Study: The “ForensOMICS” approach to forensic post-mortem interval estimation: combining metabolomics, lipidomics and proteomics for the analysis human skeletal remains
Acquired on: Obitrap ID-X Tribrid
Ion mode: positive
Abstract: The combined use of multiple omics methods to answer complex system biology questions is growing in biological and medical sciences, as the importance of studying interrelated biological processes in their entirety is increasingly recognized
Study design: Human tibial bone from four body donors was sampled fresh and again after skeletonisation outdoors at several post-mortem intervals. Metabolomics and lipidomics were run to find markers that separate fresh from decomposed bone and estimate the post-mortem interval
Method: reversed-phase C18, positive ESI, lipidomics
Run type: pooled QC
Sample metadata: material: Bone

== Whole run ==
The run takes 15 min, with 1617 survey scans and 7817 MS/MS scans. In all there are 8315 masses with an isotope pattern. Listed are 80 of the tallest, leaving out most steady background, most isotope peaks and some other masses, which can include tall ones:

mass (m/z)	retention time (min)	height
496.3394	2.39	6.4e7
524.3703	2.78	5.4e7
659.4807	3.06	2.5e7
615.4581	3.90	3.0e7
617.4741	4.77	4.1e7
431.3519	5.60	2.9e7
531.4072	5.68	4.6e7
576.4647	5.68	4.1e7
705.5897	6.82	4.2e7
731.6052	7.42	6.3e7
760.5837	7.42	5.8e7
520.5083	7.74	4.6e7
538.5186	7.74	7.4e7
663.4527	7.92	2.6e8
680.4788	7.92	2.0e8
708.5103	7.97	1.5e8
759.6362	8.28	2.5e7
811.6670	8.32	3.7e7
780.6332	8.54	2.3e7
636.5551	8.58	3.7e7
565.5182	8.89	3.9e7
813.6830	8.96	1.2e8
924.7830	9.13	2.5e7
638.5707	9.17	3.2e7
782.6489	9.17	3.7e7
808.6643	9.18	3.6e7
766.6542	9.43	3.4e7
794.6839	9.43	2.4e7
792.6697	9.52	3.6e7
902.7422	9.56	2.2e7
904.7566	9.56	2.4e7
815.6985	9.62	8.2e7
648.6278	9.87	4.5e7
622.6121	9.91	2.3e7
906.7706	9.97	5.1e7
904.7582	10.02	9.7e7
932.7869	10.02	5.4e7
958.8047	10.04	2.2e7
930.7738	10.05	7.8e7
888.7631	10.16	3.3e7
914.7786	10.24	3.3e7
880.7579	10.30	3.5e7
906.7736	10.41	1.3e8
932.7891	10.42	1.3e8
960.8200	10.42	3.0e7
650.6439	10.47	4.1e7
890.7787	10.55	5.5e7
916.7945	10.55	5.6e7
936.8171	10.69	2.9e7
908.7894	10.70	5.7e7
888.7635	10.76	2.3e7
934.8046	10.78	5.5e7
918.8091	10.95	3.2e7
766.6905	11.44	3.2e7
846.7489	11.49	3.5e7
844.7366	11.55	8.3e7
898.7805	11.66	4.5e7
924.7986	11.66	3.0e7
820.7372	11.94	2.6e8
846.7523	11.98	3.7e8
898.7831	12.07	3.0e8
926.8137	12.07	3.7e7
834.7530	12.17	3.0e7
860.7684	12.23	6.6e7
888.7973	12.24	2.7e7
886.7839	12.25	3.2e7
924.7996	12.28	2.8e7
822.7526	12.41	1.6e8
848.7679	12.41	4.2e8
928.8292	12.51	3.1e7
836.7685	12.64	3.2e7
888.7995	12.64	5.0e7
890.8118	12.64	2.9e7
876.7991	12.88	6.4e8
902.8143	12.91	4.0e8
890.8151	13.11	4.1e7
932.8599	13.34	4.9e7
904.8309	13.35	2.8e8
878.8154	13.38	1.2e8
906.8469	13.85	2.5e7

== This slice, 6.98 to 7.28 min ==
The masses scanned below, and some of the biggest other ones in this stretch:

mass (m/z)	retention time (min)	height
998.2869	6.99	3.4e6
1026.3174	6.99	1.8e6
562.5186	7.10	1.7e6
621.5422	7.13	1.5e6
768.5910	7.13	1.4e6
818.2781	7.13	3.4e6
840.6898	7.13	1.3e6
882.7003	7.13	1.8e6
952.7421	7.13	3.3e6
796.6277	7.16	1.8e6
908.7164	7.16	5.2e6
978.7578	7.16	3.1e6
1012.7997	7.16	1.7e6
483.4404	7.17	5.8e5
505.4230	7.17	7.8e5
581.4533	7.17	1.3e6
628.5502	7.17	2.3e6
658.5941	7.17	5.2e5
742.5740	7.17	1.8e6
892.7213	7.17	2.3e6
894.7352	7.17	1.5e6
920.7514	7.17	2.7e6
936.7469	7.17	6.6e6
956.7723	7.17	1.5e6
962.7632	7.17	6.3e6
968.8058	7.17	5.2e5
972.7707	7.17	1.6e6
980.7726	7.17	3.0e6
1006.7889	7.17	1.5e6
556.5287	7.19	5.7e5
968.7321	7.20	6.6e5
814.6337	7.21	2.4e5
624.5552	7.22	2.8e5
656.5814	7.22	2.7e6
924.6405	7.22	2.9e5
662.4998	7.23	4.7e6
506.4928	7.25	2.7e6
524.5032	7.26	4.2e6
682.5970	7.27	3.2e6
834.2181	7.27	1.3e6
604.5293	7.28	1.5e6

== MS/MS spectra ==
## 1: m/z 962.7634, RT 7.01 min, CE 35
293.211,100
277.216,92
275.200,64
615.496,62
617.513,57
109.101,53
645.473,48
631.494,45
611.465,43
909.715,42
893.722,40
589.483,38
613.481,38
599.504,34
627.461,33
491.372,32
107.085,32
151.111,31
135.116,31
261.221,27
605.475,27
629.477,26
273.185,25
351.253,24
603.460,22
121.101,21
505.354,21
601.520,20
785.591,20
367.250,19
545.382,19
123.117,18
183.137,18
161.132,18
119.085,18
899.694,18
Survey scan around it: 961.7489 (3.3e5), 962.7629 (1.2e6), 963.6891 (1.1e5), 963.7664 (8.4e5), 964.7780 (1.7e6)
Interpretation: By mass alone: 161.132 C12H17+, 151.111 C10H15O+, 135.116 C10H15+, 123.117 C9H15+, 121.101 C9H13+, 119.085 C9H11+, 109.101 C8H13+, 107.085 C8H11+. No formula scored well. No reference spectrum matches.

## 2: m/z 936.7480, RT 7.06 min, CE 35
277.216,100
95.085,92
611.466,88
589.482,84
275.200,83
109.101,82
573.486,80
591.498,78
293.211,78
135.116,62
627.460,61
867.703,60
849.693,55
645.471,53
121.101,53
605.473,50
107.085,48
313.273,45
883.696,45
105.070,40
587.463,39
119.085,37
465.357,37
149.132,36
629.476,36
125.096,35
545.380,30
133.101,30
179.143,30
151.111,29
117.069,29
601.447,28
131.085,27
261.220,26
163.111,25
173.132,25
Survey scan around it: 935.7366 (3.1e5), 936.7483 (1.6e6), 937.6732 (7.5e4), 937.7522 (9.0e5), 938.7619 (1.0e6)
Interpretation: Ion formula probably C55H102NO10+. Confidence 0.65.
Peak formulas, by exact mass: 883.696 = C55H95O8+; 605.473 = C37H65O6+; 591.498 = C37H67O5+; 589.482 = C37H65O5+; 587.463 = C37H63O5+; 573.486 = C37H65O4+; 465.357 = C28H49O5+; 313.273 = C19H37O3+; 293.211 = C18H29O3+; 277.216 = C18H29O2+; 275.200 = C18H27O2+; 261.220 = C18H29O+; 179.143 = C12H19O+; 173.132 = C13H17+; 163.111 = C11H15O+; 151.111 = C10H15O+; 149.132 = C11H17+; 135.116 = C10H15+; 133.101 = C10H13+; 131.085 = C10H11+; 125.096 = C8H13O+; 121.101 = C9H13+; 119.085 = C9H11+; 117.069 = C9H9+; 109.101 = C8H13+; 107.085 = C8H11+; 105.070 = C8H9+; 95.085 = C7H11+

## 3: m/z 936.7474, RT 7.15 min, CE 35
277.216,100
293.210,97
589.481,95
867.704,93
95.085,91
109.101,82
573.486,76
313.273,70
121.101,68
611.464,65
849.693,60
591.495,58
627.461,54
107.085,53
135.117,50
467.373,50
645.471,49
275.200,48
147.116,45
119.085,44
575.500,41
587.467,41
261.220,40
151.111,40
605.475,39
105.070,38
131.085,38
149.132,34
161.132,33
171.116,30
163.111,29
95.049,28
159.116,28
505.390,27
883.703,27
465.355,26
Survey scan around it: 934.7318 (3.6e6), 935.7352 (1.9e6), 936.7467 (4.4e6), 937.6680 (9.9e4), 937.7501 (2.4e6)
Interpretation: Ion formula probably C55H102NO10+. Confidence 0.65.
Peak formulas, by exact mass: 605.475 = C37H65O6+; 591.495 = C37H67O5+; 589.481 = C37H65O5+; 587.467 = C37H63O5+; 575.500 = C37H67O4+; 573.486 = C37H65O4+; 505.390 = C34H51NO2+•; 467.373 = C28H51O5+; 465.355 = C28H49O5+; 313.273 = C19H37O3+; 293.210 = C18H29O3+; 277.216 = C18H29O2+; 275.200 = C18H27O2+; 261.220 = C18H29O+; 171.116 = C13H15+; 163.111 = C11H15O+; 161.132 = C12H17+; 159.116 = C12H15+; 151.111 = C10H15O+; 149.132 = C11H17+; 147.116 = C11H15+; 135.117 = C10H15+; 131.085 = C10H11+; 121.101 = C9H13+; 119.085 = C9H11+; 109.101 = C8H13+; 107.085 = C8H11+; 105.070 = C8H9+; 95.085 = C7H11+; 95.049 = C6H7O+

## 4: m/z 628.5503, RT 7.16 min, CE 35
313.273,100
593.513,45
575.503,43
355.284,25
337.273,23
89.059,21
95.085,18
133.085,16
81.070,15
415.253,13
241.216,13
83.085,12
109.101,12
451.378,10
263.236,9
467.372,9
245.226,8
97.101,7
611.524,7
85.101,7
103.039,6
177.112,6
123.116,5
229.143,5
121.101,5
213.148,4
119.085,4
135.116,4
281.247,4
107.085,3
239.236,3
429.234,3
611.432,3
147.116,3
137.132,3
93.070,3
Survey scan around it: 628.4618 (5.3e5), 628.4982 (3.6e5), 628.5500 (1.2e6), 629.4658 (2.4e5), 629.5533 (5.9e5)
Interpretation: C37H74NO6+; most likely C37H70O6 as [M+NH4]+. No structure assigned. Confidence 0.99.
Peak formulas, by exact mass: 611.524 = C37H71O6+; 593.513 = C37H69O5+; 575.503 = C37H67O4+; 355.284 = C21H39O4+; 337.273 = C21H37O3+; 313.273 = C19H37O3+; 263.236 = C18H31O+; 245.226 = C18H29+; 241.216 = C15H29O2+; 229.143 = C12H21O4+; 213.148 = C12H21O3+; 123.116 = C9H15+; 121.101 = C9H13+; 109.101 = C8H13+; 103.039 = C4H7O3+; 97.101 = C7H13+; 95.085 = C7H11+; 85.101 = C6H13+; 83.085 = C6H11+; 81.070 = C6H9+

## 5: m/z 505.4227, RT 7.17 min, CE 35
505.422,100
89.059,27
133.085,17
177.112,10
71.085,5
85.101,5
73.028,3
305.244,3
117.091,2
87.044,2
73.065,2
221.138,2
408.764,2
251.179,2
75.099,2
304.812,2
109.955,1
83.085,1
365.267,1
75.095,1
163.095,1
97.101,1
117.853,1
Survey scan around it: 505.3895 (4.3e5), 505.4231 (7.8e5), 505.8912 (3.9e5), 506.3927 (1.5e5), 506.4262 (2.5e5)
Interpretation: By mass alone: 133.085 C6H13O3+, 117.091 C6H13O2+, 97.101 C7H13+, 89.059 C4H9O2+, 87.044 C4H7O2+, 85.101 C6H13+, 83.085 C6H11+, 73.065 C4H9O+, 73.028 C3H5O2+, 71.085 C5H11+. Possible markers: 133.085 (polyethylene glycol unit), 89.059 (polyethylene glycol unit). No formula scored well. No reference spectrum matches. The spectrum may be mixed.

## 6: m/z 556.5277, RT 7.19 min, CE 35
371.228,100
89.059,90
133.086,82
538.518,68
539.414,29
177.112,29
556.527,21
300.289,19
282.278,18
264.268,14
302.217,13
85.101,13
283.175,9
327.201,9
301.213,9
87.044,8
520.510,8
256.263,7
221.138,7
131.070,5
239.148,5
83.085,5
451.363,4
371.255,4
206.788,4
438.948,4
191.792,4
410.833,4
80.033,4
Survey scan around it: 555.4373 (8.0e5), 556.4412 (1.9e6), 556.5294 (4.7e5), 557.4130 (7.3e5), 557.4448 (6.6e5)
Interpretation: Ion formula probably C34H70NO4+. Confidence 0.66. The spectrum may be mixed.
Peak formulas, by exact mass: 556.527 = C34H70NO4+ (precursor); 538.518 = C34H68NO3+; 300.289 = C18H38NO2+; 282.278 = C18H36NO+; 264.268 = C18H34N+; 256.263 = C16H34NO+; 131.070 = C6H11O3+; 87.044 = C4H7O2+; 85.101 = C6H13+; 83.085 = C6H11+

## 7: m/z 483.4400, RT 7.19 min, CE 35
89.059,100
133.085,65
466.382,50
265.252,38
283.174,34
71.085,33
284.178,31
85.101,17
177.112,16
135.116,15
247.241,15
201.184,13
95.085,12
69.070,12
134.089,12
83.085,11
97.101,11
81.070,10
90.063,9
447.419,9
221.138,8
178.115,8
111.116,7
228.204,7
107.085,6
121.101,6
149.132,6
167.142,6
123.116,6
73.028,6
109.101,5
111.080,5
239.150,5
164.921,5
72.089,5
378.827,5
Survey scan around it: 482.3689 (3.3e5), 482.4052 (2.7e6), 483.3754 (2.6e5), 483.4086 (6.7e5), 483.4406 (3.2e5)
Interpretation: Ion formula probably C30H59O4+. This spectrum alone may not be enough to confirm it. Confidence 0.65. The spectrum may be mixed.
Peak formulas, by exact mass: 447.419 = C30H55O2+; 265.252 = C18H33O+; 247.241 = C18H31+; 201.184 = C12H25O2+; 167.142 = C11H19O+; 149.132 = C11H17+; 135.116 = C10H15+; 123.116 = C9H15+; 121.101 = C9H13+; 111.116 = C8H15+; 111.080 = C7H11O+; 109.101 = C8H13+; 107.085 = C8H11+; 97.101 = C7H13+; 95.085 = C7H11+; 85.101 = C6H13+; 83.085 = C6H11+; 81.070 = C6H9+; 73.028 = C3H5O2+; 71.085 = C5H11+; 69.070 = C5H9+
Chance of each structure for C30H58O4 [M+H]+: 10-dodecanoyloxyoctadecanoic acid, CCCCCCCCCCCC(=O)OC(CCCCCCCC)CCCCCCCCC(=O)O 9%; 12-dodecanoyloxyoctadecanoic acid, CCCCCCCCCCCC(=O)OC(CCCCCC)CCCCCCCCCCC(=O)O 4%; other 87%

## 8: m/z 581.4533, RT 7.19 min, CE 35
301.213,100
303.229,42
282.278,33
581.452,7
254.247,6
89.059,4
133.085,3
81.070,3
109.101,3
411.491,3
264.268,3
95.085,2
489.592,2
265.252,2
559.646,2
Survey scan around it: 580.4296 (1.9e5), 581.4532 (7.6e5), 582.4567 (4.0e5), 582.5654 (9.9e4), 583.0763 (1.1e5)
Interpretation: Ion formula probably C36H62NaO4+. This spectrum alone may not be enough to confirm it. Confidence 0.69.
Peak formulas, by exact mass: 581.452 = C36H62NaO4+ (precursor); 303.229 = C18H32NaO2+; 301.213 = C18H30NaO2+
Chance of each structure for C36H62O4 [M+Na]+: FAHFA 18:2/18:2, CCCCCC=CCC=CCCCCCCCC(=O)OC(C=CCC=CCCCCC)CCCCCCC(=O)O 14%; CCCCCC=CCC=CCCCCCCCC(=O)OC(C=CC=CCCCCCCCC(=O)O)CCCCC 8%; CCCCCC=CCC=CCCCCCCCC(=O)OC(CC=CCC=CCCCCCCCC(=O)O)CCC 3%; other 75%

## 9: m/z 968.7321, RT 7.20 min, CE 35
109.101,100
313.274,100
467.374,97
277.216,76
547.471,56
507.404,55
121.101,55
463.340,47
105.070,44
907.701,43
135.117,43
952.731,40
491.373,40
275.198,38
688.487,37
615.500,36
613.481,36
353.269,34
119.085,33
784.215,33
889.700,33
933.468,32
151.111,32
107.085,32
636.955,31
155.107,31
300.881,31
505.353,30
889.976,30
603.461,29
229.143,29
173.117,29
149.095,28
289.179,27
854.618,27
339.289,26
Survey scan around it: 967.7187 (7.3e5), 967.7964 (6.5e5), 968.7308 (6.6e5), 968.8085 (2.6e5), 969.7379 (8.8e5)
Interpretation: By mass alone: 173.117 C9H17O3+, 151.111 C10H15O+, 149.095 C10H13O+, 135.117 C10H15+, 121.101 C9H13+, 119.085 C9H11+, 109.101 C8H13+, 107.085 C8H11+, 105.070 C8H9+. No formula scored well. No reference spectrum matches.

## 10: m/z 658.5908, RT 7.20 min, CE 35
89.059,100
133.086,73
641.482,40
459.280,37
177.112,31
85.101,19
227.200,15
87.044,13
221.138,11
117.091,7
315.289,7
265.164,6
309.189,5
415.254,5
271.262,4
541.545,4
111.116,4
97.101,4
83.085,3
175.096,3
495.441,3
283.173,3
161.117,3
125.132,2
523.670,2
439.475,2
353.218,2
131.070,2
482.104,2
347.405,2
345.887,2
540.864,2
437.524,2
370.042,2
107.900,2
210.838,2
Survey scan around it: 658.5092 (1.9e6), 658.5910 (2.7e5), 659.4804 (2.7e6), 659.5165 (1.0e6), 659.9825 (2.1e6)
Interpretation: By mass alone: 133.086 C6H13O3+, 117.091 C6H13O2+, 89.059 C4H9O2+, 87.044 C4H7O2+, 85.101 C6H13+. Possible markers: 133.086 (polyethylene glycol unit), 89.059 (polyethylene glycol unit). No formula scored well. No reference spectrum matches. The spectrum may be mixed.

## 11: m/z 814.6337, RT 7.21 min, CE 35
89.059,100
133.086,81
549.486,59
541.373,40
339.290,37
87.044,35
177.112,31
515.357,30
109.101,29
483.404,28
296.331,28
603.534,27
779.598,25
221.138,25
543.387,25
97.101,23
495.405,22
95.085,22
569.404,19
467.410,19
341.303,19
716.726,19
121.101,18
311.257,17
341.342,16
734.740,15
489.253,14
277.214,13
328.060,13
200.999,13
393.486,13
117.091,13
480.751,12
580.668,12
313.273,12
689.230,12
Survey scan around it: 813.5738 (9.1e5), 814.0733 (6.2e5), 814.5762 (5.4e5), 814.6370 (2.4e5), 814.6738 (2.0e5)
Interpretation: By mass alone: 133.086 C6H13O3+, 121.101 C9H13+, 117.091 C6H13O2+, 109.101 C8H13+, 97.101 C7H13+, 95.085 C7H11+, 89.059 C4H9O2+, 87.044 C4H7O2+. Possible markers: 133.086 (polyethylene glycol unit), 89.059 (polyethylene glycol unit). No formula scored well. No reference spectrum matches. The spectrum may be mixed.

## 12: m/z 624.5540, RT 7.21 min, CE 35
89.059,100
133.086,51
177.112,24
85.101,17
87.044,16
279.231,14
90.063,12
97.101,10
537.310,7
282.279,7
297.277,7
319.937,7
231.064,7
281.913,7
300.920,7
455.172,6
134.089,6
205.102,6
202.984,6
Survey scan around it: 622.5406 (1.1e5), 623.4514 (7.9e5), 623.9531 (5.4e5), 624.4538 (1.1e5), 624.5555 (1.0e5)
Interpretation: By mass alone: 133.086 C6H13O3+, 97.101 C7H13+, 89.059 C4H9O2+, 87.044 C4H7O2+, 85.101 C6H13+. Possible markers: 133.086 (polyethylene glycol unit), 89.059 (polyethylene glycol unit). No formula scored well. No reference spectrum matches. The spectrum may be mixed.

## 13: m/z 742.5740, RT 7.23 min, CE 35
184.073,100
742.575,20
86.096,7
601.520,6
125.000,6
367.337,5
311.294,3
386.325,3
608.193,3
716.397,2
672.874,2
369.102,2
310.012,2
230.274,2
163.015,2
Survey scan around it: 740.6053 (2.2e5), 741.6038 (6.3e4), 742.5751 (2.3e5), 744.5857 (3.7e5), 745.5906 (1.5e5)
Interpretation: [M+H]+ of PC O-34:3, C42H80NO7P (rule-based lipid annotation).
Peak formulas, by exact mass: 742.575 = C42H81NO7P+ (precursor); 184.073 = C5H15NO4P+; 125.000 = C2H6O4P+; 86.096 = C5H12N+

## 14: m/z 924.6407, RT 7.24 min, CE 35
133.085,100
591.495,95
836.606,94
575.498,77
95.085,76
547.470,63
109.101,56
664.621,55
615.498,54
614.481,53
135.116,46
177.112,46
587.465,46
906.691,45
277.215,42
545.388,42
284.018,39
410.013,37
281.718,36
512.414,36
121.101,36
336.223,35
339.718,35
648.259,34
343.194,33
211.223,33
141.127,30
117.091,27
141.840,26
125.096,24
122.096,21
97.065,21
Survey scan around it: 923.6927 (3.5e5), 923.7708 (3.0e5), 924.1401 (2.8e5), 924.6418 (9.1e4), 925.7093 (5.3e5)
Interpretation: By mass alone: 141.127 C9H17O+, 135.116 C10H15+, 133.085 C6H13O3+, 125.096 C8H13O+, 122.096 C8H12N+, 121.101 C9H13+, 117.091 C6H13O2+, 109.101 C8H13+, 97.065 C6H9O+, 95.085 C7H11+. Possible markers: 133.085 (polyethylene glycol unit). No formula scored well. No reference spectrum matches. The spectrum may be mixed.

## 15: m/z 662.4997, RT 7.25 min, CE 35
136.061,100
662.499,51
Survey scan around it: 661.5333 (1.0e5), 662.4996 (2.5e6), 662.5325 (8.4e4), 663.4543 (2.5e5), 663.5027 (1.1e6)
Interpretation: Ion formula probably C40H64N5O3+. A better scan would help confirm this. Confidence 0.79.
Peak formulas, by exact mass: 662.499 = C40H64N5O3+ (precursor); 136.061 = C5H6N5+

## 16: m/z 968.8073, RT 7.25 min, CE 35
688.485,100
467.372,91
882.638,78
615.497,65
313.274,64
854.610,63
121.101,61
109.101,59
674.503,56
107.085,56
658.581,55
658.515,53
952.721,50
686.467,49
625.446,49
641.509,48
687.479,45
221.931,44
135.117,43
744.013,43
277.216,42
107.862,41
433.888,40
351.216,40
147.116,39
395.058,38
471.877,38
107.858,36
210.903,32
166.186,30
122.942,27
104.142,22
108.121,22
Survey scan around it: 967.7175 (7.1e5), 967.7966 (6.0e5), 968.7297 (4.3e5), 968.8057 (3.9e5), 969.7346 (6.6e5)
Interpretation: By mass alone: 147.116 C11H15+, 135.117 C10H15+, 121.101 C9H13+, 109.101 C8H13+, 107.085 C8H11+. No formula scored well. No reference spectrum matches. The spectrum may be mixed.

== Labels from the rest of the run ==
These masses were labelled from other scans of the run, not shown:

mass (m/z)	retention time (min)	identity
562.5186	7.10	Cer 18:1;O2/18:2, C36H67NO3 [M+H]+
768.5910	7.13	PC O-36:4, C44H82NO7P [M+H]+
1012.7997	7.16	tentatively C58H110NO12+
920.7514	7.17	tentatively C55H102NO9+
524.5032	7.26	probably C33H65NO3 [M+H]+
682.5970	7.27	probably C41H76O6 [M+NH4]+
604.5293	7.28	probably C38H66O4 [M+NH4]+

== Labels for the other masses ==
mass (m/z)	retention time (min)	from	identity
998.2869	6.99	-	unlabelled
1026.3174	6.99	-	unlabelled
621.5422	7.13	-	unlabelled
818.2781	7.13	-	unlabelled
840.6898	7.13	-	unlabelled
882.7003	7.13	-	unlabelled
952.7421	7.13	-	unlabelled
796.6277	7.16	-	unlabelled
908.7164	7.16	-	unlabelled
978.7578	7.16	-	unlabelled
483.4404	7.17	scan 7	tentatively C30H59O4+ (the spectrum may be mixed)
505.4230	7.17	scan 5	unlabelled
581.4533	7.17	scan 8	tentatively C36H62NaO4+
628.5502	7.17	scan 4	probably C37H70O6 [M+NH4]+
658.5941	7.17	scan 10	unlabelled
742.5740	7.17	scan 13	PC O-34:3, C42H80NO7P [M+H]+
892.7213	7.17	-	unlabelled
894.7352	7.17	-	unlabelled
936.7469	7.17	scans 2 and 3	tentatively C55H102NO10+
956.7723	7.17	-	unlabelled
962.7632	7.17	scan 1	unlabelled
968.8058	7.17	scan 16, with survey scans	probably an isotope peak of 966.7916
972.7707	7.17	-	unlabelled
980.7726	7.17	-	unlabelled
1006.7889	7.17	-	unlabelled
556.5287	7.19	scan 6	tentatively C34H70NO4+ (the spectrum may be mixed)
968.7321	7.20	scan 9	unlabelled
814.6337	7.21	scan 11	unlabelled
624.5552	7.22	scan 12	unlabelled
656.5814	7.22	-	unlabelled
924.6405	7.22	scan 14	unlabelled
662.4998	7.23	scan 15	tentatively C40H64N5O3+
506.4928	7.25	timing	probably [M+H-H2O]+ of the molecule that gives 524.5032 (C33H65NO3)
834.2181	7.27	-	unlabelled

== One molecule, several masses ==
- At 7.26 min, 2 masses probably come from one molecule, C33H65NO3: 524.5032 [M+H]+ and 506.4928 [M+H-H2O]+.